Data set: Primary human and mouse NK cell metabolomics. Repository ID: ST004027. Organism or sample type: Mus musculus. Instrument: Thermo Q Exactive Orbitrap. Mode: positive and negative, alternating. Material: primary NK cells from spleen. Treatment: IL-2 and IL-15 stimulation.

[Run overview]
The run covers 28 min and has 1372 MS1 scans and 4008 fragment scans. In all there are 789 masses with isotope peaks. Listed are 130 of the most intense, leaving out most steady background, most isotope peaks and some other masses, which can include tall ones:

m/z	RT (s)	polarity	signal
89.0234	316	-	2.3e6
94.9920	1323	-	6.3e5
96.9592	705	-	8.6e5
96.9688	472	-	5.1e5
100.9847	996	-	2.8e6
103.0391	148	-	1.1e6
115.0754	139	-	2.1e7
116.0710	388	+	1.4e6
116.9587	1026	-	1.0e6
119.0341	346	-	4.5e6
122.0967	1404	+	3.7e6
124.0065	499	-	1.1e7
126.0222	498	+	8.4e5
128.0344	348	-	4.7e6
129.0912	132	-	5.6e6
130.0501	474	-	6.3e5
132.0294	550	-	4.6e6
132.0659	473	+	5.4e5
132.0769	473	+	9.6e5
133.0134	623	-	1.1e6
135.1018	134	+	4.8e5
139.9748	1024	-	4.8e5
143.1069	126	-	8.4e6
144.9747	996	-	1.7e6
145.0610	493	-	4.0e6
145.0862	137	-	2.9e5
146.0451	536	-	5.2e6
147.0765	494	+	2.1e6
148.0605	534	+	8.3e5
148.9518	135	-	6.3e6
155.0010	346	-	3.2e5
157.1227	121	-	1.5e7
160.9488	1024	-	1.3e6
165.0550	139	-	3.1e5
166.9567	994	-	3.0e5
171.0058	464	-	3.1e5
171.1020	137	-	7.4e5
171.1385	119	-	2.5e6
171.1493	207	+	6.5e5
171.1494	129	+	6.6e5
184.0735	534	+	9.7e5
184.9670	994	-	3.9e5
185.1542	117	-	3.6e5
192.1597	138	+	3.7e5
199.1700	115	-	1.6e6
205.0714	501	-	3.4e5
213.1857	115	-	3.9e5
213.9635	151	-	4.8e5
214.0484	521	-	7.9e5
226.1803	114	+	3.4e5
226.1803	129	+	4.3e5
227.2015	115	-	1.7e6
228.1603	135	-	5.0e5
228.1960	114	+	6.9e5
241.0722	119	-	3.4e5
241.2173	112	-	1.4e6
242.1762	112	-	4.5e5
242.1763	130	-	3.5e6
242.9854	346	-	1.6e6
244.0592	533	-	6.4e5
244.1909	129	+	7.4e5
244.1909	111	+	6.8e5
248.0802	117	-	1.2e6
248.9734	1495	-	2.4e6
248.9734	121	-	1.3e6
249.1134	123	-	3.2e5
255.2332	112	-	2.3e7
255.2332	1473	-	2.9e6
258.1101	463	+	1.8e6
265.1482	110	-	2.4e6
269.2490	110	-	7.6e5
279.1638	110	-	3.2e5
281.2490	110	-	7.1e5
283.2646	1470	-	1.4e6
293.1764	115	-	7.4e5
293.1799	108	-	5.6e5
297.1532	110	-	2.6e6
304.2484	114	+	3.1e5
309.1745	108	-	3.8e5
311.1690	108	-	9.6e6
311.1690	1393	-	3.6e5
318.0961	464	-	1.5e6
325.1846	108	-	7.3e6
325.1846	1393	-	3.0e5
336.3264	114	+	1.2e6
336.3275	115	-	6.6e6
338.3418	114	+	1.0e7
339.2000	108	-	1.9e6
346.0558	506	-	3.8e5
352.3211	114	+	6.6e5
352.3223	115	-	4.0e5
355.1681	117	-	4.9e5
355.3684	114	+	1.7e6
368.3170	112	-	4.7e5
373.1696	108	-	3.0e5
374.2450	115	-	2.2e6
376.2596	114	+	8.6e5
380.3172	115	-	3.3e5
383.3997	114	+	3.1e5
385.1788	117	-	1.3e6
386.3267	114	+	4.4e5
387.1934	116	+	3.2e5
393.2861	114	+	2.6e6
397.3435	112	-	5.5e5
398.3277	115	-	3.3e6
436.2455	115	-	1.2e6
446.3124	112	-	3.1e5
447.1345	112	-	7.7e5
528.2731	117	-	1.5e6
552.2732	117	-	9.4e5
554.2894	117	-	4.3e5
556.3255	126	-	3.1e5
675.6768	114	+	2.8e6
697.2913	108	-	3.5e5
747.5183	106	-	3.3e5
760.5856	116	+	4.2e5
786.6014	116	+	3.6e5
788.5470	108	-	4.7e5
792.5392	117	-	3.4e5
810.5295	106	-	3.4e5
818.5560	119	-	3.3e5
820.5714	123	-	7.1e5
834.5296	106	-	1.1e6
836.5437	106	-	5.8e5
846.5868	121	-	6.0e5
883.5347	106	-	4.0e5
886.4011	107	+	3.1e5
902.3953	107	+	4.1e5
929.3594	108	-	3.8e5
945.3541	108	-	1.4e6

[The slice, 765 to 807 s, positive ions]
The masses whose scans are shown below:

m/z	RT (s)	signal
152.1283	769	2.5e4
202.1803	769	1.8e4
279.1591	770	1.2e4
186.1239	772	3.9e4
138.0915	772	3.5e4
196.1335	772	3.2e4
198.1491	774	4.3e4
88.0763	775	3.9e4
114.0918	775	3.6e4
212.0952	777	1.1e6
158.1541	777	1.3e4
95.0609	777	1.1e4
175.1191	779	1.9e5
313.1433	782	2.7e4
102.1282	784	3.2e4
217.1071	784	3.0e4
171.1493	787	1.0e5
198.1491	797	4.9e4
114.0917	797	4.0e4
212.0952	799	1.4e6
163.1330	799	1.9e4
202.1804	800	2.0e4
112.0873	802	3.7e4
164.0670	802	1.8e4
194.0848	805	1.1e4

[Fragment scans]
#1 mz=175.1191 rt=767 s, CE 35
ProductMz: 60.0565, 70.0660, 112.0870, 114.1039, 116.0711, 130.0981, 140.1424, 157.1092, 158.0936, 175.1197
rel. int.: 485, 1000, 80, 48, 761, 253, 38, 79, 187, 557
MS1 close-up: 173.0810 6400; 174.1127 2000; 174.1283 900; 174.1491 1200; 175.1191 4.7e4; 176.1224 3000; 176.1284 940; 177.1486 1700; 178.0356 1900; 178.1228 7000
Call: Putatively Arginine (C6H14N4O2, [M+H]+): C(CNC(=N)N)CC(N)C(=O)O Stereochemistry is not determined. (Organic acids and derivatives / Carboxylic acids and derivatives).
Peak formulas, by exact mass: 70.0660: C4H8N+ (loss of C2H7N3O2); 112.0870: C5H10N3+ (loss of CH5NO2); 114.1039: C5H12N3+ (loss of CH3NO2); 116.0711: C5H10NO2+ (*CCCC(N)C(=O)O); 130.0981: C5H12N3O+ (loss of CH3NO); 157.1092: C6H13N4O+ (loss of H2O); 158.0936: C6H12N3O2+ (loss of NH3); 175.1197: C6H15N4O2+ precursor

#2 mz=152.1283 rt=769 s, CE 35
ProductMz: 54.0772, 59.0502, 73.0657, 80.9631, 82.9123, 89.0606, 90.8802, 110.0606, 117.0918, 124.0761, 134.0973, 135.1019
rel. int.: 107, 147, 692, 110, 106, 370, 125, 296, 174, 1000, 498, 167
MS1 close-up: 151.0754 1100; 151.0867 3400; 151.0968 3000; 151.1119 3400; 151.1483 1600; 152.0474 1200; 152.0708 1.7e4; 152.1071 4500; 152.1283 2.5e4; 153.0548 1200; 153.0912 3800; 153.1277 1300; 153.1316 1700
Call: Ion formula C6H18NO3+; adduct and structure open.

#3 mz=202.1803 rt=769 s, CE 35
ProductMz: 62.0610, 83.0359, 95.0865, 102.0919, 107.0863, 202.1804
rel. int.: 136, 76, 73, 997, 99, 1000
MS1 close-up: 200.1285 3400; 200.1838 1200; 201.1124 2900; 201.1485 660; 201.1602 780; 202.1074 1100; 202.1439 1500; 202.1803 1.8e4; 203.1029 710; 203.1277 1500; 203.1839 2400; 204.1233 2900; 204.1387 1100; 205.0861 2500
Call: Ion formula C11H24NO2+; adduct and structure open.
Peak formulas, by exact mass: 62.0610: C2H8NO+ (loss of C9H16O); 95.0865: C7H11+; 102.0919: C5H12NO+ (loss of C6H12O); 107.0863: C8H11+; 202.1804: C11H24NO2+ precursor

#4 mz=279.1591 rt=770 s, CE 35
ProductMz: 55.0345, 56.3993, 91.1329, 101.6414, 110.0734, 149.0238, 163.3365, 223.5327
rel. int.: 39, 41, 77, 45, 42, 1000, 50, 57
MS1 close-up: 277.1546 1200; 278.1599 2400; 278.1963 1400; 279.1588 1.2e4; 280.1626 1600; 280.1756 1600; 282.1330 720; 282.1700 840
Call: C16H23O4+; most likely C16H22O4 as [M+H]+. No structure assigned. Class: Benzene and substituted derivatives.
Peak formulas, by exact mass: 149.0238: C8H5O3+ (loss of C8H18O)

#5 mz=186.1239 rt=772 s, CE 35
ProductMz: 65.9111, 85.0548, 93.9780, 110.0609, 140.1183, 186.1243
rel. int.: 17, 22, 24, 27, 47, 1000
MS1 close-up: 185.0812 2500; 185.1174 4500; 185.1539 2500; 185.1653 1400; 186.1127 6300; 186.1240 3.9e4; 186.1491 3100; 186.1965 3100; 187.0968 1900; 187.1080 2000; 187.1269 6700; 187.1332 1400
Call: Ion formula C8H16N3O2+; adduct and structure open. A better scan would help confirm this.
Possible structures for C8H15N3O2 [M+H]+ (probability): CC(C)C(NC1=NCCN1)C(=O)O (in silico), p=12%; 2-(2-amino-5,6-dihydro-4H-pyrimidin-1-yl)butanoic acid, CCC(C(=O)O)N1CCCN=C1N, p=3%; none of these, p=85%
Peak formulas, by exact mass: 110.0609: C6H8NO+ (loss of C2H8N2O); 140.1183: C7H14N3+ (loss of CH2O2); 186.1243: C8H16N3O2+ precursor

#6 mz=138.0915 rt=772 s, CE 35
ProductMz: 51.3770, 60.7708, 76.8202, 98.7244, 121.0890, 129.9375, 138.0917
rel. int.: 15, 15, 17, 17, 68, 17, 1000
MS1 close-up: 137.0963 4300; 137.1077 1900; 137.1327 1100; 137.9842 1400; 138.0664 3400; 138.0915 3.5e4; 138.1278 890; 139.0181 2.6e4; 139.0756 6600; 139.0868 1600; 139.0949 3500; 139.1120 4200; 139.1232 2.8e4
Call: Ion formula C8H12NO+; adduct and structure open. Possibly formed in the source.

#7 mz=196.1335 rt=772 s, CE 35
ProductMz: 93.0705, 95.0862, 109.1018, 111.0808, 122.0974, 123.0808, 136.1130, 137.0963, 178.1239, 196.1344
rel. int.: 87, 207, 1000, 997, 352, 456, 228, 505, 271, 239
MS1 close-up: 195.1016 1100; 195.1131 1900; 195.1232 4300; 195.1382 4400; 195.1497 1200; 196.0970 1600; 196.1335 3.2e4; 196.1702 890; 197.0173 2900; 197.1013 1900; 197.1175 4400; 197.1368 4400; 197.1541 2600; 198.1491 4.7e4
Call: Ion formula C11H18NO2+; adduct and structure open.
Peak formulas, by exact mass: 93.0705: C7H9+ (loss of C4H9NO2); 95.0862: C7H11+ (loss of C4H7NO2); 109.1018: C8H13+ (loss of C3H5NO2); 111.0808: C7H11O+ (loss of C4H7NO); 122.0974: C8H12N+ (loss of C3H6O2); 123.0808: C8H11O+ (loss of C3H7NO); 136.1130: C9H14N+ (loss of C2H4O2); 137.0963: C9H13O+ (loss of C2H5NO); 178.1239: C11H16NO+ (loss of H2O); 196.1344: C11H18NO2+ precursor

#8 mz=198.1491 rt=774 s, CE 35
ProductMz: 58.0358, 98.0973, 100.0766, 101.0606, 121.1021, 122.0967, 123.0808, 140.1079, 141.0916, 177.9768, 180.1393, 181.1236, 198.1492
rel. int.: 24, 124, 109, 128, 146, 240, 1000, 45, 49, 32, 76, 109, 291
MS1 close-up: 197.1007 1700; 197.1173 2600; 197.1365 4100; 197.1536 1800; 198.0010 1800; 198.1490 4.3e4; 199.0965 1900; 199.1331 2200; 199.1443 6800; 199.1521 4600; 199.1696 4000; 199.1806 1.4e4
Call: Ion formula C11H20NO2+; adduct and structure open.
Peak formulas, by exact mass: 98.0973: C6H12N+ (loss of C5H8O2); 100.0766: C5H10NO+ (loss of C6H10O); 101.0606: C5H9O2+ (loss of C6H11N); 121.1021: C9H13+ (loss of C2H7NO2); 122.0967: C8H12N+ (loss of C3H8O2); 123.0808: C8H11O+ (loss of C3H9NO); 140.1079: C8H14NO+ (loss of C3H6O); 141.0916: C8H13O2+ (loss of C3H7N); 180.1393: C11H18NO+ (loss of H2O); 181.1236: C11H17O2+ (loss of NH3); 198.1492: C11H20NO2+ precursor

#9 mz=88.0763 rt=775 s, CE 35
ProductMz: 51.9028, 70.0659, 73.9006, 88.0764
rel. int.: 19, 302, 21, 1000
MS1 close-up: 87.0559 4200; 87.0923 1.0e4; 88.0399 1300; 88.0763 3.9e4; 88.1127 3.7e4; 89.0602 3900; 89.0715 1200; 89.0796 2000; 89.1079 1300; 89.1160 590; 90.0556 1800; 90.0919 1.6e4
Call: C4H10NO+; most likely C4H9NO as [M+H]+. No structure assigned. The spectrum may be mixed.
Possible structures for C4H9NO [M+H]+ (probability): 2-(1-Aziridinyl)ethanol, OCCN1CC1, p=28%; (1-methylaziridin-2-yl)methanol, CN1CC1CO, p=7%; 1-(methylamino)prop-2-en-1-ol, C=CC(O)NC, p=5%; none of these, p=60%
Peak formulas, by exact mass: 70.0659: C4H8N+ (loss of H2O); 88.0764: C4H10NO+ precursor

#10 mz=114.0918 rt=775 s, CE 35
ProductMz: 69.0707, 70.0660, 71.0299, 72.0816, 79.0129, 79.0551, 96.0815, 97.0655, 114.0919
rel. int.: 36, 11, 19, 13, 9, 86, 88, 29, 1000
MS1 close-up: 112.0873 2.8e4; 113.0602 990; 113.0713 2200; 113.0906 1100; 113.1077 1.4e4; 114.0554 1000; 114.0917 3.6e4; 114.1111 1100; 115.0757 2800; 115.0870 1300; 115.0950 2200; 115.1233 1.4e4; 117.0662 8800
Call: Ion formula C6H12NO+; adduct and structure open.
Peak formulas, by exact mass: 69.0707: C5H9+ (loss of CH3NO); 70.0660: C4H8N+ (loss of C2H4O); 72.0816: C4H10N+ (loss of C2H2O); 79.0551: C6H7+ (loss of H2O + NH3); 96.0815: C6H10N+ (loss of H2O); 97.0655: C6H9O+ (loss of NH3); 114.0919: C6H12NO+ precursor

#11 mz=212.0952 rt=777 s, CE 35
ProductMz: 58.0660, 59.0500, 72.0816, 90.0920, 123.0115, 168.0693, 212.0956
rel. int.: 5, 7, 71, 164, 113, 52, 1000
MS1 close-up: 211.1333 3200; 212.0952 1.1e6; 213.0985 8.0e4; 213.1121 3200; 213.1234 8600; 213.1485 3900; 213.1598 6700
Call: Ion formula C7H18NO4S+; adduct and structure open. Class: Organic sulfonic acids and derivatives.
Peak formulas, by exact mass: 72.0816: C4H10N+ (loss of C3H8O4S); 90.0920: C4H12NO+ (loss of C3H6O3S); 123.0115: C3H7O3S+ (loss of C4H11NO); 168.0693: C5H14NO3S+ (loss of C2H4O); 212.0956: C7H18NO4S+ precursor

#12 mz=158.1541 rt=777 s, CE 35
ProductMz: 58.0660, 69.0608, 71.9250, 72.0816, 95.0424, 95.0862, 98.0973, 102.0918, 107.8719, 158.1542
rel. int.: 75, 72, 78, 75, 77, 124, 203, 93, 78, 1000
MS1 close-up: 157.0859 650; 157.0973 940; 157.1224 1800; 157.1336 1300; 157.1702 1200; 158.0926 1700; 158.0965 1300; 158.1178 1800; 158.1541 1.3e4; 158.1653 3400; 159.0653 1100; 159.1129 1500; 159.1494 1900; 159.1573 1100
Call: Best ion formula, uncertain: C9H20NO+.
Possible structures (probability): 1-(1,1-dimethylpiperidin-1-ium-2-yl)ethanol, CC(O)C1CCCC[N+]1(C)C as [M]+, p=14%; 1-(4-methylpiperidin-1-yl)propan-2-ol, CC(O)CN1CCC(C)CC1 as [M+H]+, p=5%; 1-(1,2-dimethylpyrrolidin-2-yl)propan-2-ol, CC(O)CC1(C)CCCN1C as [M+H]+, p=4%; none of these, p=77%
Peak formulas, by exact mass: 58.0660: C3H8N+ (loss of C6H12O); 72.0816: C4H10N+ (loss of C5H10O); 95.0862: C7H11+; 98.0973: C6H12N+ (loss of C3H8O); 102.0918: C5H12NO+ (loss of C4H8); 158.1542: C9H20NO+ precursor

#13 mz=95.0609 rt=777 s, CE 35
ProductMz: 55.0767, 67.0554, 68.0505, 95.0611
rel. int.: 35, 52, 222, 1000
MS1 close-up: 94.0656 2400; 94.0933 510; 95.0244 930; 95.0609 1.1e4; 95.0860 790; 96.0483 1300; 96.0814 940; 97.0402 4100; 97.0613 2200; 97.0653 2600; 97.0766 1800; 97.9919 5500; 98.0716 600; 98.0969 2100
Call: C5H7N2+; most likely C5H6N2 as [M+H]+. No structure assigned.
Possible structures for C5H6N2 [M+H]+ (probability): 1-Vinylimidazole, C=Cn1ccnc1, p=28%; 3-Pyridinamine, Nc1cccnc1, p=6%; none of these, p=66%
Peak formulas, by exact mass: 68.0505: C4H6N+ (loss of HCN); 95.0611: C5H7N2+ precursor

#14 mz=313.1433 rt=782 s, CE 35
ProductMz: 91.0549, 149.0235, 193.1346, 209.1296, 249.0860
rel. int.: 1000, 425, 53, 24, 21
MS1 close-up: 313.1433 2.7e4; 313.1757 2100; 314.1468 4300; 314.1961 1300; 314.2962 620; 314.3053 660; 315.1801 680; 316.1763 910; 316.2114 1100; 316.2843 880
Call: Likely Benzyl butyl phthalate, CCCCOC(=O)c1ccccc1C(=O)OCc1ccccc1 or a close isomer (C19H20O4, [M+H]+). Class: Benzene and substituted derivatives.
Peak formulas, by exact mass: 91.0549: C7H7+; 149.0235: C8H5O3+ (loss of C11H16O)

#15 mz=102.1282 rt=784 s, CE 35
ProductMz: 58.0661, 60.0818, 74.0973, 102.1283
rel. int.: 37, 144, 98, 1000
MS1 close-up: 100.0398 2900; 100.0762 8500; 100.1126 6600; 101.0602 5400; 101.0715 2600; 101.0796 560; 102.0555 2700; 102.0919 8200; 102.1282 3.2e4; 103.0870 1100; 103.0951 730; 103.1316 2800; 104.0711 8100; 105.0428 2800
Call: Ion formula C6H16N+; adduct and structure open. Class: Organonitrogen compounds.
Peak formulas, by exact mass: 58.0661: C3H8N+ (loss of C3H8); 60.0818: C3H10N+ (loss of C3H6); 74.0973: C4H12N+ (loss of C2H4); 102.1283: C6H16N+ precursor

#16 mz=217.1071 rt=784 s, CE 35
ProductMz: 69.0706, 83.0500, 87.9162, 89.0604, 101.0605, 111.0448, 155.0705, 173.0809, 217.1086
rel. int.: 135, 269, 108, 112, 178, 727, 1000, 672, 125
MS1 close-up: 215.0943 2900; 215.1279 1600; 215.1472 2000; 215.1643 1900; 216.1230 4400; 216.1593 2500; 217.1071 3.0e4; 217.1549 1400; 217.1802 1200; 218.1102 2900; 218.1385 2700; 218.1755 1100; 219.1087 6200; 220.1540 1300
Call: Tentatively Lactone G (AA-DEG), O=C1CCCCC(=O)OCCOCCO1 (C10H16O5, [M+H]+). A better scan would help confirm this.
Possible structures for C10H16O5 [M+H]+ (probability): Lactone G (AA-DEG), O=C1CCCCC(=O)OCCOCCO1, p=58%; none of these, p=42%
Peak formulas, by exact mass: 69.0706: C5H9+ (loss of C5H8O5); 83.0500: C5H7O+ (loss of C5H10O4); 89.0604: C4H9O2+ (loss of C6H8O3); 101.0605: C5H9O2+ (loss of C5H8O3); 111.0448: C6H7O2+ (loss of C4H10O3); 155.0705: C8H11O3+ (loss of C2H6O2); 173.0809: C8H13O4+ (loss of C2H4O); 217.1086: C10H17O5+ precursor

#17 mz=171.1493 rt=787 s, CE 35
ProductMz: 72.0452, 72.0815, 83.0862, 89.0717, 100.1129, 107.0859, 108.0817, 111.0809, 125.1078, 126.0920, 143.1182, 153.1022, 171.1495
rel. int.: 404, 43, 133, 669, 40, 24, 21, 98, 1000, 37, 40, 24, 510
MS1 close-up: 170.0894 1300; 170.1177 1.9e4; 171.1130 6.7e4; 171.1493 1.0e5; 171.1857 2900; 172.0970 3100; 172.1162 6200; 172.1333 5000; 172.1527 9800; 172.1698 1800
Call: C9H19N2O+; most likely C9H18N2O as [M+H]+. No structure assigned.
Peak formulas, by exact mass: 72.0452: C3H6NO+ (loss of C6H13N); 72.0815: C4H10N+ (loss of C5H9NO); 83.0862: C6H11+ (loss of C3H8N2O); 89.0717: C3H9N2O+ (loss of C6H10); 111.0809: C7H11O+ (loss of C2H8N2); 125.1078: C7H13N2+ (loss of C2H6O); 171.1495: C9H19N2O+ precursor

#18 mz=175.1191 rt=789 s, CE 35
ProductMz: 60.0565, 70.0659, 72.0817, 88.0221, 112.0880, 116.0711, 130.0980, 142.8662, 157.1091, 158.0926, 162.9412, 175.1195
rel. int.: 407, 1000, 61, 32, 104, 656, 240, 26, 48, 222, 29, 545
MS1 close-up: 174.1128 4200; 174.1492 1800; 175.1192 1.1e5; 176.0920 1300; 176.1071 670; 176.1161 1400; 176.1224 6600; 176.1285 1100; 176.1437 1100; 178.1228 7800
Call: C6H14N4O2, seen as [M+H]+. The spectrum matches Arginine, N=C(N)NCCCC(N)C(=O)O (MSI level 2). Compound class: Organic acids and derivatives > Carboxylic acids and derivatives.
Peak formulas, by exact mass: 70.0659: C4H8N+ (loss of C2H7N3O2); 72.0817: C4H10N+ (loss of C2H5N3O2); 112.0880: C5H10N3+ (loss of CH5NO2); 116.0711: C5H10NO2+ (*CCCC(N)C(=O)O); 130.0980: C5H12N3O+ (loss of CH3NO); 157.1091: C6H13N4O+ (loss of H2O); 158.0926: C6H12N3O2+ (loss of NH3); 175.1195: C6H15N4O2+ precursor

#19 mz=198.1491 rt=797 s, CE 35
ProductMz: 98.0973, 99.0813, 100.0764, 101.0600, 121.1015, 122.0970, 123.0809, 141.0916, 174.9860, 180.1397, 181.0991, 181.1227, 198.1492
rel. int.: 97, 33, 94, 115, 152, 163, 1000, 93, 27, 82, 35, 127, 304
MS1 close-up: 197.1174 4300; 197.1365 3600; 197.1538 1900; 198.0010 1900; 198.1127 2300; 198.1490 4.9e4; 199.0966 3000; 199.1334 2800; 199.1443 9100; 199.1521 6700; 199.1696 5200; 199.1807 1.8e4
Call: Ion formula C11H20NO2+; adduct and structure open.
Peak formulas, by exact mass: 98.0973: C6H12N+ (loss of C5H8O2); 100.0764: C5H10NO+ (loss of C6H10O); 101.0600: C5H9O2+ (loss of C6H11N); 121.1015: C9H13+ (loss of C2H7NO2); 122.0970: C8H12N+ (loss of C3H8O2); 123.0809: C8H11O+ (loss of C3H9NO); 141.0916: C8H13O2+ (loss of C3H7N); 180.1397: C11H18NO+ (loss of H2O); 181.1227: C11H17O2+ (loss of NH3); 198.1492: C11H20NO2+ precursor

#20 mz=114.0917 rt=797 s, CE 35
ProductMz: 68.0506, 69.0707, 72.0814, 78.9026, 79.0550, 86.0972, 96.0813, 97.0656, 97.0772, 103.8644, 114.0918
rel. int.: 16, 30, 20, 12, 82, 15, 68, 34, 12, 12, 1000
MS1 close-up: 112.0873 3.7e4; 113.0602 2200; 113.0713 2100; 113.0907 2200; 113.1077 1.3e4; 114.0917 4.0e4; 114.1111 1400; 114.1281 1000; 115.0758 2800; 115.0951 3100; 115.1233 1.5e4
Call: C6H12NO+; most likely C6H11NO as [M+H]+. No structure assigned.
Possible structures for C6H11NO [M+H]+ (probability): Caprolactam, OC1=NCCCCC1, p=35%; none of these, p=65%
Peak formulas, by exact mass: 68.0506: C4H6N+ (loss of C2H6O); 69.0707: C5H9+ (loss of CH3NO); 72.0814: C4H10N+ (loss of C2H2O); 79.0550: C6H7+ (loss of H2O + NH3); 86.0972: C5H12N+ (loss of CO); 96.0813: C6H10N+ (loss of H2O); 97.0656: C6H9O+ (loss of NH3); 114.0918: C6H12NO+ precursor

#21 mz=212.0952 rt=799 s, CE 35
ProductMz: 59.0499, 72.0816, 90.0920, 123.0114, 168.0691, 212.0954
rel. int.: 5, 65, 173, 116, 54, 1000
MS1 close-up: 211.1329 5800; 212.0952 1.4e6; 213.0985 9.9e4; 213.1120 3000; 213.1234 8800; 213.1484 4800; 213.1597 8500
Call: Ion formula C7H18NO4S+; adduct and structure open. Class: Organic sulfonic acids and derivatives.
Peak formulas, by exact mass: 72.0816: C4H10N+ (loss of C3H8O4S); 90.0920: C4H12NO+ (loss of C3H6O3S); 123.0114: C3H7O3S+ (loss of C4H11NO); 168.0691: C5H14NO3S+ (loss of C2H4O); 212.0954: C7H18NO4S+ precursor

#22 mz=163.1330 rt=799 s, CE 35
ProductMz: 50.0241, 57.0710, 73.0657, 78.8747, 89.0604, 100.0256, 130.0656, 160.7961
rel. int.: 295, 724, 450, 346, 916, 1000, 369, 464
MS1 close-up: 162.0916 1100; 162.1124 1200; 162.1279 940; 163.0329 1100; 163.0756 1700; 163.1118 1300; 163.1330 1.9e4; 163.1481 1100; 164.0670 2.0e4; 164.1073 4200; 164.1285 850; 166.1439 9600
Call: C8H19O3+; most likely C8H18O3 as [M+H]+. No structure assigned. Much of the strong signal is not assigned to this ion.

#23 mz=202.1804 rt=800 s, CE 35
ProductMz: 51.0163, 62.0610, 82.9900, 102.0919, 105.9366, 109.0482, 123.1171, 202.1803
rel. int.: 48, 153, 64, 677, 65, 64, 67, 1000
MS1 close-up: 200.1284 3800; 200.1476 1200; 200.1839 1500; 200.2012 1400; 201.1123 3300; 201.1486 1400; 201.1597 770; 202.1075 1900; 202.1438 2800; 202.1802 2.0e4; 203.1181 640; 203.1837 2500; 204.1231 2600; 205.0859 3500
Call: [M+H]+ of C11H23NO2, probably 4-Hydroxy-1-(2-hydroxyethyl)-2,2,6,6-tetramethylpiperidine, CC1(C)CC(O)CC(C)(C)N1CCO. Class: Piperidines.
Possible structures for C11H23NO2 [M+H]+ (probability): 4-Hydroxy-1-(2-hydroxyethyl)-2,2,6,6-tetramethylpiperidine, CC1(C)CC(O)CC(C)(C)N1CCO, p=76%; 1-(2-hydroxyethyl)-2,2,5,6-tetramethylpiperidin-4-ol, CC1C(O)CC(C)(C)N(CCO)C1C, p=4%; 1-(2-hydroxyethyl)-2,2,5,5-tetramethylpiperidin-4-ol, CC1(C)CN(CCO)C(C)(C)CC1O, p=4%; none of these, p=16%
Peak formulas, by exact mass: 62.0610: C2H8NO+ (loss of C9H16O); 102.0919: C5H12NO+ (loss of C6H12O); 123.1171: C9H15+; 202.1803: C11H24NO2+ precursor

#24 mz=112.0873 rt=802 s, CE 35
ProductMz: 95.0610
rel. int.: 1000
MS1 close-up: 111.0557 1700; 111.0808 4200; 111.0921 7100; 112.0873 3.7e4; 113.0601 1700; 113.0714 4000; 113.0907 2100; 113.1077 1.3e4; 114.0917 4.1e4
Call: C5H10N3+; most likely C5H9N3 as [M+H]+. No structure assigned.
Possible structures for C5H9N3 [M+H]+ (probability): Histamine, NCCc1c[nH]cn1, p=15%; none of these, p=85%
Peak formulas, by exact mass: 95.0610: C5H7N2+ (loss of NH3)

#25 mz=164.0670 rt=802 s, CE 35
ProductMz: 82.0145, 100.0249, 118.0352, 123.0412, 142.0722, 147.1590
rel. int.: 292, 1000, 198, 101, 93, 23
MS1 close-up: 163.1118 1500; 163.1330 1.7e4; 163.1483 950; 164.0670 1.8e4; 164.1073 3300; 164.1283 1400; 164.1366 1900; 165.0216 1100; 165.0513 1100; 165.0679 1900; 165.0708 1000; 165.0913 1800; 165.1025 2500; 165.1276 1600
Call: Probably not a sample metabolite as such: magnesium adduct ion, MgC6H10N3O+.

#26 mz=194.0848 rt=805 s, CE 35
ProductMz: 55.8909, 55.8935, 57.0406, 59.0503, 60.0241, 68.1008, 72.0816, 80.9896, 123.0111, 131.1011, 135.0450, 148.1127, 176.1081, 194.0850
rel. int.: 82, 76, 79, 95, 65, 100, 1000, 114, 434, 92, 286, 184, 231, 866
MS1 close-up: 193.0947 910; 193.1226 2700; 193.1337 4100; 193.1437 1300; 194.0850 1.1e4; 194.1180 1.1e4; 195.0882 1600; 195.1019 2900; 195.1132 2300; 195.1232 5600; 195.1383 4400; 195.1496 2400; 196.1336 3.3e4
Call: C7H16NO3S+; most likely C7H17NO4S as [M+H-H2O]+. No structure assigned. A better scan would help confirm this. The spectrum may be mixed.
Possible structures for C7H17NO4S [M+H-H2O]+ (probability): 3-[2-hydroxypropyl(methyl)amino]propane-1-sulfonic acid, CC(O)CN(C)CCCS(=O)(=O)O, p=32%; none of these, p=68%
Peak formulas, by exact mass: 59.0503: C3H7O+ (loss of C4H9NO2S); 72.0816: C4H10N+ (loss of C3H6O3S); 123.0111: C3H7O3S+ (loss of C4H9N); 194.0850: C7H16NO3S+ precursor

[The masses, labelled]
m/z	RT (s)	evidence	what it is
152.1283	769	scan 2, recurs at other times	probably C6H18NO3+ (perhaps background, or a peak's tail)
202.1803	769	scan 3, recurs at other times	C11H24NO2+ (perhaps background, or a peak's tail)
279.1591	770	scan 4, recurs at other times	probably C16H22O4 [M+H]+ (perhaps background, or a peak's tail)
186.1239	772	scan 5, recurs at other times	probably C8H16N3O2+ (perhaps background, or a peak's tail)
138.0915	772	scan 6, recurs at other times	probably C8H12NO+ (perhaps background, or a peak's tail)
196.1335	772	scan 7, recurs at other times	C11H18NO2+ (perhaps background, or a peak's tail)
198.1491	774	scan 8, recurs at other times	C11H20NO2+ (perhaps background, or a peak's tail)
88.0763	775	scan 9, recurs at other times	probably C4H9NO [M+H]+ (the spectrum may be mixed) (perhaps background, or a peak's tail)
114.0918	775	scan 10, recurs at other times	C6H12NO+ (perhaps background, or a peak's tail)
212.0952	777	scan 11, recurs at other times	C7H18NO4S+ (perhaps background, or a peak's tail)
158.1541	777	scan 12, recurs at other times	tentatively C9H20NO+ (perhaps background, or a peak's tail)
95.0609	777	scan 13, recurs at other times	probably C5H6N2 [M+H]+ (perhaps background, or a peak's tail)
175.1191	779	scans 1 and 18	putatively Arginine, C6H14N4O2 [M+H]+
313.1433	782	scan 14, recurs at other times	likely Benzyl butyl phthalate or an isomer, C19H20O4 [M+H]+, usually a lab contaminant (perhaps background, or a peak's tail)
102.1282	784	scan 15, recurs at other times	C6H16N+ (perhaps background, or a peak's tail)
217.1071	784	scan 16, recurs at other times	tentatively Lactone G (AA-DEG), C10H16O5 [M+H]+, usually a lab contaminant (perhaps background, or a peak's tail)
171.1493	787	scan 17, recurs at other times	probably C9H18N2O [M+H]+ (perhaps background, or a peak's tail)
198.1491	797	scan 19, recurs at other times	C11H20NO2+ (perhaps background, or a peak's tail)
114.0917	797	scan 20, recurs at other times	probably C6H11NO [M+H]+ (perhaps background, or a peak's tail)
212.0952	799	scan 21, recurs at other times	C7H18NO4S+ (perhaps background, or a peak's tail)
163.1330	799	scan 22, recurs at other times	probably C8H18O3 [M+H]+ (the spectrum may be mixed) (perhaps background, or a peak's tail)
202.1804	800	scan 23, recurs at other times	likely 4-Hydroxy-1-(2-hydroxyethyl)-2,2,6,6-tetramethylpiperidine, C11H23NO2 [M+H]+, usually a lab contaminant (perhaps background, or a peak's tail)
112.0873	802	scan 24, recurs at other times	probably C5H9N3 [M+H]+ (perhaps background, or a peak's tail)
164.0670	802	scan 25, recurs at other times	probably a magnesium adduct ion (perhaps background, or a peak's tail)
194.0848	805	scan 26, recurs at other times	probably C7H17NO4S [M+H-H2O]+ (the spectrum may be mixed) (perhaps background, or a peak's tail)